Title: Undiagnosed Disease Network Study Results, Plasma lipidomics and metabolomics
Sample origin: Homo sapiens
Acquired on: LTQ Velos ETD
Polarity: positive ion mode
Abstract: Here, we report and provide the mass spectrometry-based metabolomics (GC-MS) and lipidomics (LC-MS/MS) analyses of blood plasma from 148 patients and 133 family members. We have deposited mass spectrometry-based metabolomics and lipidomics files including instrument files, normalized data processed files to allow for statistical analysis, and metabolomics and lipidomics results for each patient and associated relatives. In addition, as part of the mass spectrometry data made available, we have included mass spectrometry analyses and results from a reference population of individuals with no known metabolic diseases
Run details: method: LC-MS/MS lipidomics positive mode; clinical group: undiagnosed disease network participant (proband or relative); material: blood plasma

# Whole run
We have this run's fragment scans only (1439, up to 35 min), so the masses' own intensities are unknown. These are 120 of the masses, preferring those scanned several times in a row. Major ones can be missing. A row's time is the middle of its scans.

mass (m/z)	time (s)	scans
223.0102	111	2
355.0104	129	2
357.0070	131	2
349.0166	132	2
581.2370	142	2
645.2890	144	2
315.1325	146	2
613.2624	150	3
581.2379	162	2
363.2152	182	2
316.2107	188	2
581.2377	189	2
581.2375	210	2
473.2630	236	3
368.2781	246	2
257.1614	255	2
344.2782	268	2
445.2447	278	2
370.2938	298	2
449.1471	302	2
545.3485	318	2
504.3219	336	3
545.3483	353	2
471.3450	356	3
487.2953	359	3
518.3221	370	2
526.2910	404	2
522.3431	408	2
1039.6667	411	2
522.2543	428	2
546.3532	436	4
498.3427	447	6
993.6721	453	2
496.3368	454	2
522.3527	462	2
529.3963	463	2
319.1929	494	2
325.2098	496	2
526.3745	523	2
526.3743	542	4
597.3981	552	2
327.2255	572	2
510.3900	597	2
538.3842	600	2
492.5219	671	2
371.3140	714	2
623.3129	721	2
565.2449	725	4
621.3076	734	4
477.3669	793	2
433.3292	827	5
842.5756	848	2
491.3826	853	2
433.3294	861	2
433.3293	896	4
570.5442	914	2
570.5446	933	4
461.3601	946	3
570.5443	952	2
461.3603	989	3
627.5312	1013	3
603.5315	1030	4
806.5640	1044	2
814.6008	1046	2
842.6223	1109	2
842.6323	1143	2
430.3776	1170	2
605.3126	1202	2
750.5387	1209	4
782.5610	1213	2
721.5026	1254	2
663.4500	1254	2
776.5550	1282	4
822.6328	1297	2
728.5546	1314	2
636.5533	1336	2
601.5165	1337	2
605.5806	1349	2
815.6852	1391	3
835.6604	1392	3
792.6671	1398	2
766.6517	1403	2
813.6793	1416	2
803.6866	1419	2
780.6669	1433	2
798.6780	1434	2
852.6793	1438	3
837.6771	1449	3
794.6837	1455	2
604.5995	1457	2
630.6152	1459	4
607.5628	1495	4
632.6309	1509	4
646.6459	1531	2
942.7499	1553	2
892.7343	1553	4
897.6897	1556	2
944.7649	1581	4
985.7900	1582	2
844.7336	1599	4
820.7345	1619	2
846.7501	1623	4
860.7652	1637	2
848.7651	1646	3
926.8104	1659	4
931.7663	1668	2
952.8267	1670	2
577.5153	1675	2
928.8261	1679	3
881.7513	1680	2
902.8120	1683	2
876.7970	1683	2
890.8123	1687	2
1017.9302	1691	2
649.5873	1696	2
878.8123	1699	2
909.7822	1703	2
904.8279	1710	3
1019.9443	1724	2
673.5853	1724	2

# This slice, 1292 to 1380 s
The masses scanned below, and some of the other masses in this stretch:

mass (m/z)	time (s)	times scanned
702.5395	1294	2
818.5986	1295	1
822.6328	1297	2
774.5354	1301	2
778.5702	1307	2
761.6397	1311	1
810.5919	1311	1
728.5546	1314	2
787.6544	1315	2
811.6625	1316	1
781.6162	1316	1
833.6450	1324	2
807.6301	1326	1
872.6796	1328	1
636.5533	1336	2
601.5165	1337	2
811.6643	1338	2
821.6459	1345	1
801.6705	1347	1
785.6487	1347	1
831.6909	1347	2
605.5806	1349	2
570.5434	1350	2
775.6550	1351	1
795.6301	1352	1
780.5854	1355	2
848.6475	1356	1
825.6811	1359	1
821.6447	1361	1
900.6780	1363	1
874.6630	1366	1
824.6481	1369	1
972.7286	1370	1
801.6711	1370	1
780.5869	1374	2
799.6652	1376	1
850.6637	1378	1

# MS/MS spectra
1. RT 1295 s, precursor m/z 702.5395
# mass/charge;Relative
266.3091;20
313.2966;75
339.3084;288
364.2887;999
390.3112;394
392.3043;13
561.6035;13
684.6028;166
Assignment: Best ion formula, uncertain: C39H77NO7P+. This scan alone may not settle the call.
Fragment ions: 390.3112: C21H45NO3P+

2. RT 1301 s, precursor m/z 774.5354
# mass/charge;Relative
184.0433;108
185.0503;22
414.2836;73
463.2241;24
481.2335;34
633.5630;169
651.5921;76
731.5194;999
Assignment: Likely the lipid PE O-38:5 (C43H78NO7P, [M+Na]+). This scan alone may not settle the call.

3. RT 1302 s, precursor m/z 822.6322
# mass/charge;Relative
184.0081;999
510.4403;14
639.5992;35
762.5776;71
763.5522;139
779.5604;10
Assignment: Best ion formula, uncertain: C48H89NO7P+. This scan alone may not settle the call.

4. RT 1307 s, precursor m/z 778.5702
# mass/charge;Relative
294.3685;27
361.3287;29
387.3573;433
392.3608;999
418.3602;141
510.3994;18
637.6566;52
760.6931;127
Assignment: Composition C45H81NO7P+; not identified further. This scan alone may not settle the call. Some main peaks are unassigned, so the spectrum may be mixed.

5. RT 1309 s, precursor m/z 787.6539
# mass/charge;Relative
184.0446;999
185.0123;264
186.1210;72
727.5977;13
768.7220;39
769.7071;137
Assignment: Best ion formula, uncertain: C45H90N2O6P+. What was isolated is the M+2 isotope of that ion.

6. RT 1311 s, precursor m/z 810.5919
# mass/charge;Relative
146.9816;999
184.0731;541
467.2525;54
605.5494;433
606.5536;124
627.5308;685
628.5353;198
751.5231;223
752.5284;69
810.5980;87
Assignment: Best ion formula, uncertain: C44H86NNaO8P+. This scan alone may not settle the call.
Fragment ions: 810.5980: C44H86NNaO8P+ (precursor); 751.5231: C41H77NaO8P+ (loss of C3H9N); 605.5494: C39H73O4+; 467.2525: C23H41NaO6P+; 146.9816: C2H5NaO4P+

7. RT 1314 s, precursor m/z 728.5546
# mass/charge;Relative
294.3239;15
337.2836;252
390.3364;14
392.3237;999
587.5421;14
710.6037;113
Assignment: Best ion formula, uncertain: C41H79NO7P+. This scan alone may not settle the call.

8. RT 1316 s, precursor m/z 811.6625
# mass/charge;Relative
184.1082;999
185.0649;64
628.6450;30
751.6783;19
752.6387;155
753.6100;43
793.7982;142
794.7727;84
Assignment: A weak lead: SM 42:3;O2, C47H91N2O6P, [M+H]+. This scan alone may not settle the call.
Fragment ions: 753.6100: C45H86O6P+ (loss of C2H6N2); 184.1082: C6H19NO3P+

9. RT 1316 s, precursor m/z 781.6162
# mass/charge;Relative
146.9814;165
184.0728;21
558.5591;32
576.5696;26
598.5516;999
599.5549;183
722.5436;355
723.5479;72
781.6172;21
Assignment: Likely formula C43H87N2O6P ([M+Na]+, ion C43H87N2NaO6P+). Likely class: Sphingolipids.
Fragment ions: 781.6172: C43H87N2NaO6P+ (precursor); 722.5436: C40H78NNaO6P+ (loss of C3H9N); 146.9814: C2H5NaO4P+

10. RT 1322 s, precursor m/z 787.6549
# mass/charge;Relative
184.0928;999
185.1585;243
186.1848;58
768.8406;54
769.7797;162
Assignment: Best ion formula, uncertain: C45H90N2O6P+. What was isolated is the M+2 isotope of that ion.

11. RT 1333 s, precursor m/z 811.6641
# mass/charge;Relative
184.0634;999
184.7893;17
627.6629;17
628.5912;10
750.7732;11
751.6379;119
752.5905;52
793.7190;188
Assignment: A weak lead: SM 42:3;O2, C47H91N2O6P, [M+H]+.
Fragment ions: 752.5905: C44H83NO6P+ (loss of C3H9N)

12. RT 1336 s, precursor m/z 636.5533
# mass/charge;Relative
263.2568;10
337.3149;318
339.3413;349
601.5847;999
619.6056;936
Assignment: Best ion formula, uncertain: C39H74NO5+. This scan alone may not settle the call. Some main peaks are unassigned, so the spectrum may be mixed.

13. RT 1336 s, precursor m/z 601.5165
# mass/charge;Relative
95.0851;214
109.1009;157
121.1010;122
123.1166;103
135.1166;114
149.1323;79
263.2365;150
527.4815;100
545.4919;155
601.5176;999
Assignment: Best ion formula, uncertain: C39H69O4+.
Fragment ions: 601.5176: C39H69O4+ (precursor); 545.4919: C36H65O3+ (loss of C3H4O); 527.4815: C36H63O2+ (loss of C3H6O2); 263.2365: C18H31O+; 149.1323: C11H17+; 135.1166: C10H15+; 123.1166: C9H15+; 121.1010: C9H13+; 109.1009: C8H13+; 95.0851: C7H11+

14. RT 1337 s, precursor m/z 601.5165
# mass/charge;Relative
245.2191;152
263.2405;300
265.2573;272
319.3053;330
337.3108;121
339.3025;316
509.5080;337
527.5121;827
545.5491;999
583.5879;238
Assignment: Best ion formula, uncertain: C39H69O4+. Some main peaks are unassigned, so the spectrum may be mixed.

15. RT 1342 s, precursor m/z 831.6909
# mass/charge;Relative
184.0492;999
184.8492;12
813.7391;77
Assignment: Likely formula C47H95N2O7P ([M+H]+, ion C47H96N2O7P+). This scan alone may not settle the call.

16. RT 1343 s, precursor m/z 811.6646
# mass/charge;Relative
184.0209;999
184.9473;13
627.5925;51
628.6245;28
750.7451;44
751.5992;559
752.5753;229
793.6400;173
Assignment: Best ion formula, uncertain: C47H92N2O6P+. This scan alone may not settle the call. Some main peaks are unassigned, so the spectrum may be mixed.

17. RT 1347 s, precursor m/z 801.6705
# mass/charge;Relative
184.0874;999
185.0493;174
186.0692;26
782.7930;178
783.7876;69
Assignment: Likely the lipid SM 41:2;O2 (C46H91N2O6P, [M+H]+). What was isolated is the M+2 isotope of that ion.

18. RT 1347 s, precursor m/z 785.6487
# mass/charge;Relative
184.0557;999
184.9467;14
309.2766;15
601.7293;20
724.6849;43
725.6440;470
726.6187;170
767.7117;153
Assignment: Best ion formula, uncertain: C45H90N2O6P+. Some main peaks are unassigned, so the spectrum may be mixed.

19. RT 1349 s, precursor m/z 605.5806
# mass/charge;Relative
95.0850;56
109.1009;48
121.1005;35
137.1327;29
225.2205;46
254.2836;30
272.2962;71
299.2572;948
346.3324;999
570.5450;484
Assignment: Precursor loses H2O + NH3 to 570.5450. By mass alone: 95.0850 C7H11+.

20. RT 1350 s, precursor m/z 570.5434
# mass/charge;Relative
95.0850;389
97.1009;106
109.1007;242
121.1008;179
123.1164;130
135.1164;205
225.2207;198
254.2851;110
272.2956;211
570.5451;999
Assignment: Best ion formula, uncertain: C35H72NO4+. This scan alone may not settle the call.
Fragment ions: 570.5451: C35H72NO4+ (precursor); 225.2207: C15H29O+; 135.1164: C10H15+; 123.1164: C9H15+; 121.1008: C9H13+; 109.1007: C8H13+; 97.1009: C7H13+; 95.0850: C7H11+

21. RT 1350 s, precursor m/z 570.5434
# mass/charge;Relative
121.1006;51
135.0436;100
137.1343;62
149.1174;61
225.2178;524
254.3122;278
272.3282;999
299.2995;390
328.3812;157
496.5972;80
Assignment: Best ion formula, uncertain: C35H72NO4+. Some main peaks are unassigned, so the spectrum may be mixed.

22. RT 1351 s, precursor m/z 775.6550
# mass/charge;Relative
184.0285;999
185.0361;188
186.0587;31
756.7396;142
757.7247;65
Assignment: A weak lead: PE-Cer 42:1;O2, C44H89N2O6P, [M+H]+. What was isolated is the M+2 isotope of that ion.

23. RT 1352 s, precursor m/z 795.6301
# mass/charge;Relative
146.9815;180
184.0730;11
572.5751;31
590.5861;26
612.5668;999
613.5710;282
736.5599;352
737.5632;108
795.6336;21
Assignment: Likely formula C44H89N2O6P ([M+Na]+, ion C44H89N2NaO6P+).
Fragment ions: 795.6336: C44H89N2NaO6P+ (precursor); 736.5599: C41H80NNaO6P+ (loss of C3H9N); 146.9815: C2H5NaO4P+

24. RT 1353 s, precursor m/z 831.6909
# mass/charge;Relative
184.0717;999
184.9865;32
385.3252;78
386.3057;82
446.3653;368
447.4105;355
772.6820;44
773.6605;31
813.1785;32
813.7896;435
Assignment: Best ion formula, uncertain: C47H96N2O7P+.
Fragment ions: 386.3057: C25H40NO2+

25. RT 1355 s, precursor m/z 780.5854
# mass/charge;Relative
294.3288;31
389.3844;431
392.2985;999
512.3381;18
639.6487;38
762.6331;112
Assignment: Best ion formula, uncertain: C45H83NO7P+.

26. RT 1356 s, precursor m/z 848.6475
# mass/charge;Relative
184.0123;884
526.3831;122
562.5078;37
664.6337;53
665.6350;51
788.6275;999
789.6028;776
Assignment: Likely formula C50H90NO7P ([M+H]+, ion C50H91NO7P+). This scan alone may not settle the call.
Fragment ions: 789.6028: C47H84NO6P+•; 788.6275: C48H87NO5P+ (loss of C2H4O2); 526.3831: C26H57NO7P+

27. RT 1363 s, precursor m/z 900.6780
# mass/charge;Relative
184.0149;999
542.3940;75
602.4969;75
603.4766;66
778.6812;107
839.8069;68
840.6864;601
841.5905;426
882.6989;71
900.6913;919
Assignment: Best ion formula, uncertain: C54H95NO7P+. This scan alone may not settle the call.

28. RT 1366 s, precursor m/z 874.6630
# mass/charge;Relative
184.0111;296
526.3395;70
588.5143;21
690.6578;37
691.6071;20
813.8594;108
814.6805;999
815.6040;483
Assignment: Likely formula C52H92NO7P ([M+H]+, ion C52H93NO7P+). This scan alone may not settle the call.

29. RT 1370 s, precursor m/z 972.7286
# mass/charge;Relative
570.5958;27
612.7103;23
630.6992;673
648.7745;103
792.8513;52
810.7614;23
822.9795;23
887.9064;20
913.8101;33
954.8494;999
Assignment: Composition C54H102NO13+; not identified further. This scan alone may not settle the call. Some main peaks are unassigned, so the spectrum may be mixed.

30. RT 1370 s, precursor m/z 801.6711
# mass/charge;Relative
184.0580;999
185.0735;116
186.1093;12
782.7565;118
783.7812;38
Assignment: Best ion formula, uncertain: C46H92N2O6P+. What was isolated is the M+2 isotope of that ion.

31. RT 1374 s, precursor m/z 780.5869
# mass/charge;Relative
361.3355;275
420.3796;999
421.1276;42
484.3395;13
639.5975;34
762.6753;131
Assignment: Best ion formula, uncertain: C45H83NO7P+. This scan alone may not settle the call.

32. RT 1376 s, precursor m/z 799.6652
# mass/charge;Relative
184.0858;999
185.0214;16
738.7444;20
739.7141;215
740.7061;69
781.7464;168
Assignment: Likely formula C46H91N2O6P ([M+H]+, ion C46H92N2O6P+). This scan alone may not settle the call.

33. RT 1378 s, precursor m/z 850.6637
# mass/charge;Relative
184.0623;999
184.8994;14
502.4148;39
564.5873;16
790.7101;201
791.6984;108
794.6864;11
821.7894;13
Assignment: Best ion formula, uncertain: C50H93NO7P+. This scan alone may not settle the call. Some main peaks are unassigned, so the spectrum may be mixed.

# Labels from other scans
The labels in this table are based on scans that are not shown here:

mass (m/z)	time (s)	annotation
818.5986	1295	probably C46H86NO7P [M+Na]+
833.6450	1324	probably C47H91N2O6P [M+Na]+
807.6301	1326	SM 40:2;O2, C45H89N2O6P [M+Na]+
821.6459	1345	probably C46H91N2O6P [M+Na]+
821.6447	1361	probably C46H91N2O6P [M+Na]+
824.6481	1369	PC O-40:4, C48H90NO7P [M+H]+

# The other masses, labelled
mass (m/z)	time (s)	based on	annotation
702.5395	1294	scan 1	tentatively C39H77NO7P+
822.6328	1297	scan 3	tentatively C48H89NO7P+
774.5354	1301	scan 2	likely PE O-38:5, C43H78NO7P [M+Na]+
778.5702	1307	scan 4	probably C45H81NO7P+ (the spectrum may be mixed)
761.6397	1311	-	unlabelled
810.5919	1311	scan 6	tentatively C44H86NNaO8P+
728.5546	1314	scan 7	tentatively C41H79NO7P+
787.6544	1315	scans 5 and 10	perhaps an isotope peak of C45H90N2O6P+
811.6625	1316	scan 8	tentatively SM 42:3;O2, C47H91N2O6P [M+H]+
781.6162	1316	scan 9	probably C43H87N2O6P [M+Na]+
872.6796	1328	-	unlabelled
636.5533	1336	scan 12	tentatively C39H74NO5+ (the spectrum may be mixed)
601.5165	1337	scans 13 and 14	tentatively C39H69O4+
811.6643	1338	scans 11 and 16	tentatively SM 42:3;O2, C47H91N2O6P [M+H]+
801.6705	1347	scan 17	perhaps an isotope peak of C46H92N2O6P+
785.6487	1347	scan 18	tentatively C45H90N2O6P+ (the spectrum may be mixed)
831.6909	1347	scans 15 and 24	probably C47H95N2O7P [M+H]+
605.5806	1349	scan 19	unlabelled
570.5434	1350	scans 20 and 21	tentatively C35H72NO4+
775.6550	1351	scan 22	perhaps an isotope peak of C44H90N2O6P+
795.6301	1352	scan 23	probably C44H89N2O6P [M+Na]+
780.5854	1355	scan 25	tentatively C45H83NO7P+
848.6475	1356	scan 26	probably C50H90NO7P [M+H]+
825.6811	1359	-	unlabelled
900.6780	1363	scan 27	tentatively C54H95NO7P+
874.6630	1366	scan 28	probably C52H92NO7P [M+H]+
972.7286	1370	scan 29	probably C54H102NO13+ (the spectrum may be mixed)
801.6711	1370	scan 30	perhaps an isotope peak of C46H92N2O6P+
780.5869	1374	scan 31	tentatively C45H83NO7P+
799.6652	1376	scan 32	probably C46H91N2O6P [M+H]+
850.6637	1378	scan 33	tentatively C50H93NO7P+ (the spectrum may be mixed)